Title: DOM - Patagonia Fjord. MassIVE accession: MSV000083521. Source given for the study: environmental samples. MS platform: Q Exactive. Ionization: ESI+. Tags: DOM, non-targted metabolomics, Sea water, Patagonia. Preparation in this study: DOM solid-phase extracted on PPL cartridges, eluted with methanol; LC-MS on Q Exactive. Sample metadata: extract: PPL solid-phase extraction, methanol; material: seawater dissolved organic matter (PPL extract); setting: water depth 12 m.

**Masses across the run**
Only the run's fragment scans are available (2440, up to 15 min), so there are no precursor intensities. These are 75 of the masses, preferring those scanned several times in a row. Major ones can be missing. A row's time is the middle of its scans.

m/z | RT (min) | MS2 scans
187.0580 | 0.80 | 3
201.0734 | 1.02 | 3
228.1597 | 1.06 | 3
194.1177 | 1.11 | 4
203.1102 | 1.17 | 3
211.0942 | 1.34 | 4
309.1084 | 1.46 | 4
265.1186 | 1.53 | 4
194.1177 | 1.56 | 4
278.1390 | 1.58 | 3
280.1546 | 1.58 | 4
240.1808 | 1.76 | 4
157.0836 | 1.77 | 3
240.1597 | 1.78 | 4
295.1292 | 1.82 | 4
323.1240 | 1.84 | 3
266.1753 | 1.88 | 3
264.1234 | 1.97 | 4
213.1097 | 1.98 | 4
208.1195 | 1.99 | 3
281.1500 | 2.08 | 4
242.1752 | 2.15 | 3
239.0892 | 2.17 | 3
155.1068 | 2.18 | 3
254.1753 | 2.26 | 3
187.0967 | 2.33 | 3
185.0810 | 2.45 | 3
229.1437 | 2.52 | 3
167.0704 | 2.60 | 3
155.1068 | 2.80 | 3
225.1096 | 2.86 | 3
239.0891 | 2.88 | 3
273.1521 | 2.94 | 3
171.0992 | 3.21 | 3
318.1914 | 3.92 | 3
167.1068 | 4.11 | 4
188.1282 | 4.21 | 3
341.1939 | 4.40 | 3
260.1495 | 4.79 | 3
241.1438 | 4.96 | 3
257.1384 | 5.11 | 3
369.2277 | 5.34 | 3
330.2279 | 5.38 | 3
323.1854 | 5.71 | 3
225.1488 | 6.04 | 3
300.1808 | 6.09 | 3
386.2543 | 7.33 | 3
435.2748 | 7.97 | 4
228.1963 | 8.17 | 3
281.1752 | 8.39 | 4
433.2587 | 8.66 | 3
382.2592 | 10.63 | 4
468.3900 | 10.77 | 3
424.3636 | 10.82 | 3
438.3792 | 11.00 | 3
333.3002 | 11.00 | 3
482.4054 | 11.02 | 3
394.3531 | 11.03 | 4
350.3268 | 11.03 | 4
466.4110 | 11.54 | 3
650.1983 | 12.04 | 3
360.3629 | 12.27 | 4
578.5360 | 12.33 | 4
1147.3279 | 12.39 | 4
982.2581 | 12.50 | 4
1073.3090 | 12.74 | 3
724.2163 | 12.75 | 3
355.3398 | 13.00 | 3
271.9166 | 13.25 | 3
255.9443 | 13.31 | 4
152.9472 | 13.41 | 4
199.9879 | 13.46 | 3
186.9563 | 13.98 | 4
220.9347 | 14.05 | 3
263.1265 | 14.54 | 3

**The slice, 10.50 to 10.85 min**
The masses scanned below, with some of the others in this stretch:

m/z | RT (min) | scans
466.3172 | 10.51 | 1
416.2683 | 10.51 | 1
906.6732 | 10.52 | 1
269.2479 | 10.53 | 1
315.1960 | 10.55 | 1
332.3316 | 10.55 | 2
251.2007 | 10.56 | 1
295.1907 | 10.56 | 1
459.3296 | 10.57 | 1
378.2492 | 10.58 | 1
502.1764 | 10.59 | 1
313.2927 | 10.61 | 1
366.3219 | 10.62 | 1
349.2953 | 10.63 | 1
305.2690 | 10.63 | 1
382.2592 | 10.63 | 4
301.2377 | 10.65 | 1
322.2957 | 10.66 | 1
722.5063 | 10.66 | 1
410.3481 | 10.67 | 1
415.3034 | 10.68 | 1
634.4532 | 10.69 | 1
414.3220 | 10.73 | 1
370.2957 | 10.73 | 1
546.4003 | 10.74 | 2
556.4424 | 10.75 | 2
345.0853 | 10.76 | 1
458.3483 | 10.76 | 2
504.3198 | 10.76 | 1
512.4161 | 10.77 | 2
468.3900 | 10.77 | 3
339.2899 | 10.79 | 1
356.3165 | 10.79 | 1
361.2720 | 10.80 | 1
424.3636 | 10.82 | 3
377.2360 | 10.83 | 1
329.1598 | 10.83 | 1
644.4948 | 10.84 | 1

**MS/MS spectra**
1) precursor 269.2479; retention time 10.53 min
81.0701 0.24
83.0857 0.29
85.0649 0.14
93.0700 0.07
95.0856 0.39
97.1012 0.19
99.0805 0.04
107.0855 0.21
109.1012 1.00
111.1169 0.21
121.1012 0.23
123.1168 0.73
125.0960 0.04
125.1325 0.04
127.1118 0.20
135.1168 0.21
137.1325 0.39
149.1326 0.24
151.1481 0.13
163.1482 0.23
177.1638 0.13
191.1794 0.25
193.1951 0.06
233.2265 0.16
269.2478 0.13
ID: C17H33O2+; most likely C17H32O2 as [M+H]+. No structure assigned.
Peaks:
- 81.0701 C6H9+
- 83.0857 C6H11+
- 85.0649 C5H9O+
- 93.0700 C7H9+
- 95.0856 C7H11+
- 97.1012 C7H13+
- 99.0805 C6H11O+
- 107.0855 C8H11+
- 109.1012 C8H13+
- 111.1169 C8H15+
- 123.1168 C9H15+
- 125.0960 C8H13O+
- 125.1325 C9H17+
- 127.1118 C8H15O+
- 135.1168 C10H15+
- 137.1325 C10H17+
- 151.1481 C11H19+
- 191.1794 C14H23+
- 193.1951 C14H25+ (C3H8O2 lost)
- 233.2265 C17H29+ (2 H2O lost)
- 269.2478 precursor

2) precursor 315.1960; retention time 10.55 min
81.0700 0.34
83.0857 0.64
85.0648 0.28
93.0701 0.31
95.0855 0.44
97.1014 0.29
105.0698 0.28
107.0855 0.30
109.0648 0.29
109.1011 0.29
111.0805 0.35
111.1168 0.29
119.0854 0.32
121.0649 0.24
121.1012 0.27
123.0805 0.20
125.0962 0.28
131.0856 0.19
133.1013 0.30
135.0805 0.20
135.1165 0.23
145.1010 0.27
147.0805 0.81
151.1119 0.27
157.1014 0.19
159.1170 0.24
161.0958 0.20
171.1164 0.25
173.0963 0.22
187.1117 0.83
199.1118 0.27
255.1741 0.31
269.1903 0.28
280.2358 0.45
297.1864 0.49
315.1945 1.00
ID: The ion is C20H27O3+.
Peaks:
- 81.0700 C6H9+
- 83.0857 C6H11+
- 85.0648 C5H9O+
- 93.0701 C7H9+
- 95.0855 C7H11+
- 97.1014 C7H13+
- 105.0698 C8H9+
- 107.0855 C8H11+
- 109.0648 C7H9O+
- 109.1011 C8H13+
- 111.0805 C7H11O+
- 111.1168 C8H15+
- 119.0854 C9H11+
- 121.0649 C8H9O+
- 125.0962 C8H13O+
- 131.0856 C10H11+
- 135.1165 C10H15+
- 147.0805 C10H11O+
- 151.1119 C10H15O+
- 157.1014 C12H13+
- 159.1170 C12H15+
- 161.0958 C11H13O+
- 171.1164 C13H15+
- 173.0963 C12H13O+
- 187.1117 C13H15O+
- 199.1118 C14H15O+
- 255.1741 C18H23O+ (C2H4O2 lost)
- 269.1903 C19H25O+ (CH2O2 lost)
- 315.1945 precursor

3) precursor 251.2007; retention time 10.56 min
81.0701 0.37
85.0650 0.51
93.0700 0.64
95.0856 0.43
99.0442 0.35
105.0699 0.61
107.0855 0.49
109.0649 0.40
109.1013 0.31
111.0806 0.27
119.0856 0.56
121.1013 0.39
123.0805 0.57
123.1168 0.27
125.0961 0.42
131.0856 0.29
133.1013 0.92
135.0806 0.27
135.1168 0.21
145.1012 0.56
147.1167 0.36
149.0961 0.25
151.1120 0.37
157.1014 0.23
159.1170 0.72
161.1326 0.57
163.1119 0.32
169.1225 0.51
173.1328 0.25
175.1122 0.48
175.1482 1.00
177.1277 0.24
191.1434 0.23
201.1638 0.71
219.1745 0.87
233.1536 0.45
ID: The ion is C16H27O2+.
Peaks:
- 81.0701 C6H9+
- 85.0650 C5H9O+
- 93.0700 C7H9+
- 95.0856 C7H11+
- 99.0442 C5H7O2+
- 105.0699 C8H9+
- 107.0855 C8H11+
- 109.0649 C7H9O+
- 109.1013 C8H13+
- 111.0806 C7H11O+
- 119.0856 C9H11+
- 123.1168 C9H15+
- 125.0961 C8H13O+
- 131.0856 C10H11+
- 135.1168 C10H15+
- 147.1167 C11H15+
- 151.1120 C10H15O+
- 161.1326 C12H17+ (C4H10O2 lost)
- 163.1119 C11H15O+ (C5H12O lost)
- 169.1225 C10H17O2+ (C6H10 lost)
- 173.1328 C13H17+
- 175.1482 C13H19+ (C3H8O2 lost)
- 177.1277 C12H17O+ (C4H10O lost)
- 191.1434 C13H19O+ (C3H8O lost)
- 201.1638 C15H21+
- 219.1745 C15H23O+ (CH4O lost)

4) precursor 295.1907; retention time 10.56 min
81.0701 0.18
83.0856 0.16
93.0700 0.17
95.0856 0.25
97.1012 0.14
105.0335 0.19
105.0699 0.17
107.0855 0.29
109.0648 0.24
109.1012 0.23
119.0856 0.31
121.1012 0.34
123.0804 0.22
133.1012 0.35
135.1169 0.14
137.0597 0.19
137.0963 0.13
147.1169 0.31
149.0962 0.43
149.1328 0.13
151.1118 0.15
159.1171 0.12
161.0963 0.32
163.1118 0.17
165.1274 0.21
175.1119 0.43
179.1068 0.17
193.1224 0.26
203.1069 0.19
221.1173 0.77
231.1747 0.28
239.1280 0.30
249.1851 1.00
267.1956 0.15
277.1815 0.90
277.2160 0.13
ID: C17H27O4+; most likely C17H26O4 as [M+H]+. No structure assigned.
Peaks:
- 81.0701 C6H9+
- 83.0856 C6H11+
- 93.0700 C7H9+
- 95.0856 C7H11+
- 97.1012 C7H13+
- 105.0335 C7H5O+
- 105.0699 C8H9+
- 107.0855 C8H11+
- 109.0648 C7H9O+
- 109.1012 C8H13+
- 119.0856 C9H11+
- 135.1169 C10H15+
- 137.0597 C8H9O2+
- 137.0963 C9H13O+
- 147.1169 C11H15+
- 149.1328 C11H17+
- 151.1118 C10H15O+
- 159.1171 C12H15+
- 161.0963 C11H13O+
- 163.1118 C11H15O+
- 165.1274 C11H17O+
- 175.1119 C12H15O+
- 179.1068 C11H15O2+
- 193.1224 C12H17O2+
- 221.1173 C13H17O3+ (C4H10O lost)
- 231.1747 C16H23O+ (CH2O2 + H2O lost)
- 239.1280 C13H19O4+ (C4H8 lost)
- 249.1851 C16H25O2+ (CH2O2 lost)
- 267.1956 C16H27O3+ (CO lost)

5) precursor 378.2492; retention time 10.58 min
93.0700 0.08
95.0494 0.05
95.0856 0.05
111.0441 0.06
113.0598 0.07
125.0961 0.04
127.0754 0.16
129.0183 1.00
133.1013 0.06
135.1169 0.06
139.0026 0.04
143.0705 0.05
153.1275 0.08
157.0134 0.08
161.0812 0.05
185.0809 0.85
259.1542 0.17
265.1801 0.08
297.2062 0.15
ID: Tentatively Tributyl citrate, CCCCOC(=O)CC(O)(CC(=O)OCCCC)C(=O)OCCCC (C18H32O7, [M+NH4]+). Class: Carboxylic acids and derivatives.
Peaks:
- 93.0700 C7H9+
- 95.0494 C6H7O+
- 95.0856 C7H11+
- 111.0441 C6H7O2+
- 113.0598 C6H9O2+
- 125.0961 C8H13O+
- 127.0754 C7H11O2+
- 129.0183 C5H5O4+
- 135.1169 C10H15+
- 143.0705 C7H11O3+
- 153.1275 C10H17O+
- 157.0134 C6H5O5+
- 161.0812 C7H13O4+
- 185.0809 C9H13O4+
- 259.1542 C13H23O5+
- 265.1801 C16H25O3+
- 297.2062 C17H29O4+
Candidates for C18H32O7 [M+NH4]+, with the chance of each:
- 58% Tributyl citrate, CCCCOC(=O)CC(O)(CC(=O)OCCCC)C(=O)OCCCC
- 10% tris(2-methylpropyl) 2-hydroxypropane-1,2,3-tricarboxylate, CC(C)COC(=O)CC(O)(CC(=O)OCC(C)C)C(=O)OCC(C)C
- 4% CCCCOC(=O)CC(O)(CC(=O)OCC(C)C)C(=O)OCC(C)C
- 28% not listed

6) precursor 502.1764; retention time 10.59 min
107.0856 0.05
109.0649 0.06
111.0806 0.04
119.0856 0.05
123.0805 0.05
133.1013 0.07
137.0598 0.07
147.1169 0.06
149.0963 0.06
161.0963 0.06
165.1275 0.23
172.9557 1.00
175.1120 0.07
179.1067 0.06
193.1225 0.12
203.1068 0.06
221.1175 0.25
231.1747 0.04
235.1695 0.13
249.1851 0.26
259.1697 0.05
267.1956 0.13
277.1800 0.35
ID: C24H34Cl2NO6+; most likely C24H30Cl2O6 as [M+NH4]+. No structure assigned.
Peaks:
- 107.0856 C8H11+
- 109.0649 C7H9O+
- 111.0806 C7H11O+
- 119.0856 C9H11+
- 137.0598 C8H9O2+
- 147.1169 C11H15+
- 161.0963 C11H13O+
- 165.1275 C11H17O+
- 172.9557 C7H3Cl2O+
- 175.1120 C12H15O+
- 179.1067 C11H15O2+
- 193.1225 C12H17O2+
- 203.1068 C13H15O2+
- 221.1175 C13H17O3+
- 231.1747 C16H23O+
- 235.1695 C15H23O2+
- 249.1851 C16H25O2+
- 259.1697 C17H23O2+
- 267.1956 C16H27O3+
- 277.1800 C17H25O3+

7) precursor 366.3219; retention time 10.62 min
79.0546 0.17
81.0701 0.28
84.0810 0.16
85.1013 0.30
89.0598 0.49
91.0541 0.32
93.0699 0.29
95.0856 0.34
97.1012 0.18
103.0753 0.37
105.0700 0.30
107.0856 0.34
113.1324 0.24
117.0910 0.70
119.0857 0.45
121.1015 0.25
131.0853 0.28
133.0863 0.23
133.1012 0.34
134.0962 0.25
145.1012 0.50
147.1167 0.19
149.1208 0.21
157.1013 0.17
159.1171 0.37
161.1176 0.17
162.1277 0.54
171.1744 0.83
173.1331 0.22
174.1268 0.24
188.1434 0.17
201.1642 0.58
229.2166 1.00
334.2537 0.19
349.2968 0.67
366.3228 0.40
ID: The ion is C19H44NO5+. Class: Organooxygen compounds. A better scan would help confirm this.
Peaks:
- 79.0546 C6H7+
- 81.0701 C6H9+
- 85.1013 C6H13+
- 91.0541 C7H7+
- 93.0699 C7H9+
- 95.0856 C7H11+
- 97.1012 C7H13+
- 103.0753 C5H11O2+
- 105.0700 C8H9+
- 107.0856 C8H11+
- 113.1324 C8H17+
- 117.0910 C6H13O2+
- 119.0857 C9H11+
- 131.0853 C10H11+
- 147.1167 C11H15+
- 159.1171 C12H15+
- 161.1176 C8H17O3+
- 162.1277 C11H16N+
- 171.1744 C11H23O+
- 173.1331 C13H17+
- 201.1642 C15H21+
- 366.3228 precursor

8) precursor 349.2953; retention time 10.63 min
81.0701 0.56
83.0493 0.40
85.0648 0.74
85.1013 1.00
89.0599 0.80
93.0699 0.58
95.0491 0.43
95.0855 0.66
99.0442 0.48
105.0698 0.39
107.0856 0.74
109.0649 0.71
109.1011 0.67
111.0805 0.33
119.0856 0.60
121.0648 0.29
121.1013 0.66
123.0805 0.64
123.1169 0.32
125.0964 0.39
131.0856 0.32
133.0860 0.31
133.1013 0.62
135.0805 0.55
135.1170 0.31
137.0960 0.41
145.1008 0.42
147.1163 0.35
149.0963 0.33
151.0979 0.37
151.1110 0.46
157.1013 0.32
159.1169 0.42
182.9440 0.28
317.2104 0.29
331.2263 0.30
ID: Ion formula probably C19H41O5+.
Peaks:
- 81.0701 C6H9+
- 83.0493 C5H7O+
- 85.0648 C5H9O+
- 85.1013 C6H13+
- 93.0699 C7H9+
- 95.0491 C6H7O+
- 95.0855 C7H11+
- 99.0442 C5H7O2+
- 105.0698 C8H9+
- 107.0856 C8H11+
- 109.0649 C7H9O+
- 109.1011 C8H13+
- 111.0805 C7H11O+
- 119.0856 C9H11+
- 121.0648 C8H9O+
- 123.1169 C9H15+
- 125.0964 C8H13O+
- 131.0856 C10H11+
- 135.1170 C10H15+
- 137.0960 C9H13O+
- 147.1163 C11H15+
- 151.1110 C10H15O+
- 159.1169 C12H15+

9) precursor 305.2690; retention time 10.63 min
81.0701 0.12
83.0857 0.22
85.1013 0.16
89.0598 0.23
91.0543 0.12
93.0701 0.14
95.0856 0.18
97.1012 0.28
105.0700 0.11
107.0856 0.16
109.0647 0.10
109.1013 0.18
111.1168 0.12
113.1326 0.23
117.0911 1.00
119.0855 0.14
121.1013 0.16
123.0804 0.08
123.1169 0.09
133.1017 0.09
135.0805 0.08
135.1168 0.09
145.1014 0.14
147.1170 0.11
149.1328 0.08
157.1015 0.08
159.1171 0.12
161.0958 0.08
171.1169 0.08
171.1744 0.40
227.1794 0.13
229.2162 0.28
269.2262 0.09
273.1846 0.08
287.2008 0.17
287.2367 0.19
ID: C17H37O4+; most likely C17H36O4 as [M+H]+. No structure assigned.
Peaks:
- 81.0701 C6H9+
- 83.0857 C6H11+
- 85.1013 C6H13+
- 91.0543 C7H7+
- 93.0701 C7H9+
- 95.0856 C7H11+
- 97.1012 C7H13+
- 105.0700 C8H9+
- 107.0856 C8H11+
- 109.0647 C7H9O+
- 109.1013 C8H13+
- 111.1168 C8H15+
- 113.1326 C8H17+
- 117.0911 C6H13O2+
- 119.0855 C9H11+
- 123.1169 C9H15+
- 135.1168 C10H15+
- 147.1170 C11H15+
- 149.1328 C11H17+
- 171.1744 C11H23O+
- 229.2162 C14H29O2+ (C3H8O2 lost)

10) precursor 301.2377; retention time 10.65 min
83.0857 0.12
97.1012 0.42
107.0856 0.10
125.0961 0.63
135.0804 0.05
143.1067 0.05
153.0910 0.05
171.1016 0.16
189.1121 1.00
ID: C17H33O4+; most likely C17H32O4 as [M+H]+. No structure assigned. Class: Fatty Acyls.
Peaks:
- 83.0857 C6H11+
- 97.1012 C7H13+
- 107.0856 C8H11+
- 125.0961 C8H13O+
- 143.1067 C8H15O2+
- 153.0910 C9H13O2+
- 171.1016 C9H15O3+
- 189.1121 C9H17O4+
Candidates for C17H32O4 [M+H]+, with the chance of each:
- 9% Dibutyl nonanedioate, CCCCOC(=O)CCCCCCCC(=O)OCCCC
- 4% bis(2-methylpropyl) nonanedioate, CC(C)COC(=O)CCCCCCCC(=O)OCC(C)C
- 87% not listed

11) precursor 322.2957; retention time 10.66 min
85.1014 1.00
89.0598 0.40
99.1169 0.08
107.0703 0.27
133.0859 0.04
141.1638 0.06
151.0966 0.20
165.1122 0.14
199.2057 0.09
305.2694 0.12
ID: Elutes with scan 9, and the two masses fit one molecule, C17H36O4, as [M+H]+ there and [M+NH4]+ here. That would make the ion C17H40NO4+.
Peaks:
- 85.1014 C6H13+
- 99.1169 C7H15+
- 107.0703 C4H11O3+
- 141.1638 C10H21+
- 151.0966 C6H15O4+
- 165.1122 C7H17O4+
- 305.2694 C17H37O4+ (NH3 lost)
Candidates for C17H36O4 [M+NH4]+, with the chance of each:
- 20% 2-[2-(2-undecoxyethoxy)ethoxy]ethanol, CCCCCCCCCCCOCCOCCOCCO
- 80% not listed

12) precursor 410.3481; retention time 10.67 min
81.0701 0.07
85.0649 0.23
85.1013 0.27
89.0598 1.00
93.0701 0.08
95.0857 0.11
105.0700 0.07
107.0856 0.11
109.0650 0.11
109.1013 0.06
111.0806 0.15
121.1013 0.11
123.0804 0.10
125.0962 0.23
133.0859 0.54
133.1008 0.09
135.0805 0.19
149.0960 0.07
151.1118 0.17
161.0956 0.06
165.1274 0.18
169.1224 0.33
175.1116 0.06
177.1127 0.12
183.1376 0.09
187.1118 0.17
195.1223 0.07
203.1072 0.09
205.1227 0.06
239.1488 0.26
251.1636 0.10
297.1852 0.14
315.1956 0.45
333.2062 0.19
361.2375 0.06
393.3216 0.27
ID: C21H48NO6+; most likely C21H44O6 as [M+NH4]+. No structure assigned.
Peaks:
- 81.0701 C6H9+
- 85.0649 C5H9O+
- 85.1013 C6H13+
- 93.0701 C7H9+
- 95.0857 C7H11+
- 105.0700 C8H9+
- 107.0856 C8H11+
- 109.0650 C7H9O+
- 109.1013 C8H13+
- 111.0806 C7H11O+
- 125.0962 C8H13O+
- 151.1118 C10H15O+
- 161.0956 C11H13O+
- 165.1274 C11H17O+
- 169.1224 C10H17O2+
- 175.1116 C12H15O+
- 183.1376 C11H19O2+
- 195.1223 C8H19O5+
- 239.1488 C10H23O6+
- 393.3216 C21H45O6+ (NH3 lost)
Candidates for C21H44O6 [M+NH4]+, with the chance of each:
- 38% 2-[2-[2-[2-(2-undecoxyethoxy)ethoxy]ethoxy]ethoxy]ethanol, CCCCCCCCCCCOCCOCCOCCOCCOCCO
- 4% 3-[2-[2-(2-dodecoxyethoxy)ethoxy]ethoxy]propane-1,2-diol, CCCCCCCCCCCCOCCOCCOCCOCC(O)CO
- 4% CCCCCCCCC(C)COCCOCCOCCOCCOCCO
- 54% not listed

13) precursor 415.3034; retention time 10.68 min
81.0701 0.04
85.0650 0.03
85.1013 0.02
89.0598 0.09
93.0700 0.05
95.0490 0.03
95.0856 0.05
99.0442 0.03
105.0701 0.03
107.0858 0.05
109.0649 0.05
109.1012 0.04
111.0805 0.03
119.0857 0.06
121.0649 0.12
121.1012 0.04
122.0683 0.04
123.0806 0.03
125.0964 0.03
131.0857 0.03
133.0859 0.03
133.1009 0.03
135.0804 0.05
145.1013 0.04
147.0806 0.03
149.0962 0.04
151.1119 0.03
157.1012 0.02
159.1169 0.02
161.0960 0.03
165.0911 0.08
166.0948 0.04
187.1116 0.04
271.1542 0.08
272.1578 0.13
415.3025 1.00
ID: Appears at about the same time as scan 12, and together they fit one molecule, C21H44O6, as [M+NH4]+ there and [M+Na]+ here. That would make the ion C21H44NaO6+.
Peaks:
- 81.0701 C6H9+
- 85.0650 C5H9O+
- 85.1013 C6H13+
- 93.0700 C7H9+
- 95.0490 C6H7O+
- 95.0856 C7H11+
- 99.0442 C5H7O2+
- 105.0701 C8H9+
- 107.0858 C8H11+
- 109.0649 C7H9O+
- 109.1012 C8H13+
- 111.0805 C7H11O+
- 119.0857 C9H11+
- 121.0649 C8H9O+
- 125.0964 C8H13O+
- 131.0857 C10H11+
- 147.0806 C10H11O+
- 151.1119 C10H15O+
- 157.1012 C12H13+
- 159.1169 C12H15+
- 161.0960 C11H13O+
- 165.0911 C10H13O2+
- 415.3025 precursor

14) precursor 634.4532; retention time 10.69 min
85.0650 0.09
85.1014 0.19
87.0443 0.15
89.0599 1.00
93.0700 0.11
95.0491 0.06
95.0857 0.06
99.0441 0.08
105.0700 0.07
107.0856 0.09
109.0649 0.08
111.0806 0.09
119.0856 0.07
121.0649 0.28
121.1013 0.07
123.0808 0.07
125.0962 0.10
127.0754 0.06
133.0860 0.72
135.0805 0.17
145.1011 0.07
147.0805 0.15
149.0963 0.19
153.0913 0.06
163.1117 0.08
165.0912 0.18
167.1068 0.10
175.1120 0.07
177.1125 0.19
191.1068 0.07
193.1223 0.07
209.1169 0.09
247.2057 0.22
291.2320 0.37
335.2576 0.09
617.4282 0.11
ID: Tentative: Nonoxynol-9 (C33H60O10, [M+NH4]+), CCCCCCCCCc1ccc(OCCOCCOCCOCCOCCOCCOCCOCCOCCO)cc1, or a close isomer. (Phenol ethers).
Peaks:
- 85.1014 C6H13+
- 87.0443 C4H7O2+
- 89.0599 C4H9O2+
- 93.0700 C7H9+
- 95.0491 C6H7O+
- 119.0856 C9H11+
- 121.0649 C8H9O+
- 147.0805 C10H11O+
- 163.1117 C11H15O+
- 165.0912 C10H13O2+
- 177.1125 C8H17O4+
- 191.1068 C12H15O2+
- 193.1223 C12H17O2+
- 209.1169 C12H17O3+
- 247.2057 C17H27O+
- 291.2320 C19H31O2+
- 335.2576 C21H35O3+
- 617.4282 C33H61O10+ (NH3 lost)

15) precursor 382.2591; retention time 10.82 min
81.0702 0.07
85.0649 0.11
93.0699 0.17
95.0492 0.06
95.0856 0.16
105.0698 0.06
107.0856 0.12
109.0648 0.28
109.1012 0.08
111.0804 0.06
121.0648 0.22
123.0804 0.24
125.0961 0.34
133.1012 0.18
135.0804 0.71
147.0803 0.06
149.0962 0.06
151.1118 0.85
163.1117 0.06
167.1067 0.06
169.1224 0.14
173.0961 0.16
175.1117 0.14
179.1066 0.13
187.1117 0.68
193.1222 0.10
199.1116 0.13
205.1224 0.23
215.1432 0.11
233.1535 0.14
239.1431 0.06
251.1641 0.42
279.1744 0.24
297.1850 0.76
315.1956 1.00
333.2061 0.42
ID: The ion is C21H36NO5+.
Peaks:
- 81.0702 C6H9+
- 85.0649 C5H9O+
- 93.0699 C7H9+
- 95.0492 C6H7O+
- 95.0856 C7H11+
- 105.0698 C8H9+
- 107.0856 C8H11+
- 109.0648 C7H9O+
- 109.1012 C8H13+
- 111.0804 C7H11O+
- 121.0648 C8H9O+
- 125.0961 C8H13O+
- 147.0803 C10H11O+
- 151.1118 C10H15O+
- 163.1117 C11H15O+
- 167.1067 C10H15O2+
- 169.1224 C10H17O2+
- 173.0961 C12H13O+
- 175.1117 C12H15O+
- 179.1066 C11H15O2+
- 187.1117 C13H15O+
- 193.1222 C12H17O2+
- 199.1116 C14H15O+
- 205.1224 C13H17O2+
- 233.1535 C15H21O2+
- 251.1641 C15H23O3+
- 279.1744 C20H23O+
- 297.1850 C20H25O2+
- 315.1956 C20H27O3+
- 333.2061 C20H29O4+

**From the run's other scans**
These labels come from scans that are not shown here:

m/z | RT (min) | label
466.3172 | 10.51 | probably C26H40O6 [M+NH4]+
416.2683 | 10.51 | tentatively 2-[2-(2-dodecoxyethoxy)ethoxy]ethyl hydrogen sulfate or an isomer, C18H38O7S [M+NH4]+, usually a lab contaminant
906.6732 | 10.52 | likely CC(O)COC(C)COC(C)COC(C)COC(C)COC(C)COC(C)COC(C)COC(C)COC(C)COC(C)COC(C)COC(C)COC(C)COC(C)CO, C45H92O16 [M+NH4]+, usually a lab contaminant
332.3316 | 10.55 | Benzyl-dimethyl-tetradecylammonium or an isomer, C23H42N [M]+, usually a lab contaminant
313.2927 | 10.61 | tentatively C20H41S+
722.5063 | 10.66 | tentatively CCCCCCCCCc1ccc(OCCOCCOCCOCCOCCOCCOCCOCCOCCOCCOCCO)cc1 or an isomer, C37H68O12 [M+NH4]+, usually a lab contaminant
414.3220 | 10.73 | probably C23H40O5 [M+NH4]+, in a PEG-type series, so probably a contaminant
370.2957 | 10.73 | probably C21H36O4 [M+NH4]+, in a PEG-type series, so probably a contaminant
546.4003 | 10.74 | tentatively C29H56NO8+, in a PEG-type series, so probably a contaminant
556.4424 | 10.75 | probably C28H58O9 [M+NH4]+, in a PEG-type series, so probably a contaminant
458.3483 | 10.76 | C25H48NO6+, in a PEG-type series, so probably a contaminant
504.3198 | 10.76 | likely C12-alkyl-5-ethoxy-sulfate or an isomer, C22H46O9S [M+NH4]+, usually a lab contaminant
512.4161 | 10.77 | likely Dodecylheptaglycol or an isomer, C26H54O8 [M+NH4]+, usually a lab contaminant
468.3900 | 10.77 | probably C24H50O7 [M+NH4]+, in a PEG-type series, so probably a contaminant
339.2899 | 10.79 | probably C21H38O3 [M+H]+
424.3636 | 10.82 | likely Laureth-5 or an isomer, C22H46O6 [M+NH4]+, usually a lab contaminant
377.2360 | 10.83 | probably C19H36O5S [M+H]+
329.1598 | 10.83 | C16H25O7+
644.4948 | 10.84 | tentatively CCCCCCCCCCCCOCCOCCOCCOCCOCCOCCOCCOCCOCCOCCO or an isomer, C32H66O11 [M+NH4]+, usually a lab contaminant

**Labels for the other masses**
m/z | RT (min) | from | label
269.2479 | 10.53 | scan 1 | probably C17H32O2 [M+H]+
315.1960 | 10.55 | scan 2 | C20H27O3+
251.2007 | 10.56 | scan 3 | C16H27O2+
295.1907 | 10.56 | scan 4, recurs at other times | probably C17H26O4 [M+H]+ (perhaps background, or a peak's tail)
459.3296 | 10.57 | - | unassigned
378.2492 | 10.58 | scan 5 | tentatively Tributyl citrate, C18H32O7 [M+NH4]+, usually a lab contaminant
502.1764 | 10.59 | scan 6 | probably C24H30Cl2O6 [M+NH4]+
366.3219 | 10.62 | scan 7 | probably C19H44NO5+
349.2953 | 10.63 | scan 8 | tentatively C19H41O5+
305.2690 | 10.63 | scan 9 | probably C17H36O4 [M+H]+
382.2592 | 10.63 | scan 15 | C21H36NO5+
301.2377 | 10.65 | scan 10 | probably C17H32O4 [M+H]+
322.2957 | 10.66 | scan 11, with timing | probably [M+NH4]+ of the molecule that gives 305.2690 (C17H36O4)
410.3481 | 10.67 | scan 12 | probably C21H44O6 [M+NH4]+
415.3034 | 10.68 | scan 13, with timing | probably [M+Na]+ of the molecule that gives 410.3481 (C21H44O6)
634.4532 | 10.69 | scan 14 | tentatively Nonoxynol-9 or an isomer, C33H60O10 [M+NH4]+, usually a lab contaminant
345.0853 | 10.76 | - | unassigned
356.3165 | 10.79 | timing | probably [M+NH4]+ of the molecule that gives 339.2899 (C21H38O3)
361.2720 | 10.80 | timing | probably [M+Na]+ of the molecule that gives 339.2899 (C21H38O3)

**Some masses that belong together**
- At 10.63 min, 2 masses probably come from one molecule, C17H36O4: 305.2690 [M+H]+ and 322.2957 [M+NH4]+.
- At 10.67 min, 2 masses probably come from one molecule, C21H44O6: 410.3481 [M+NH4]+ and 415.3034 [M+Na]+.
- At 10.79 min, 3 masses probably come from one molecule, C21H38O3: 339.2899 [M+H]+, 361.2720 [M+Na]+ and 356.3165 [M+NH4]+.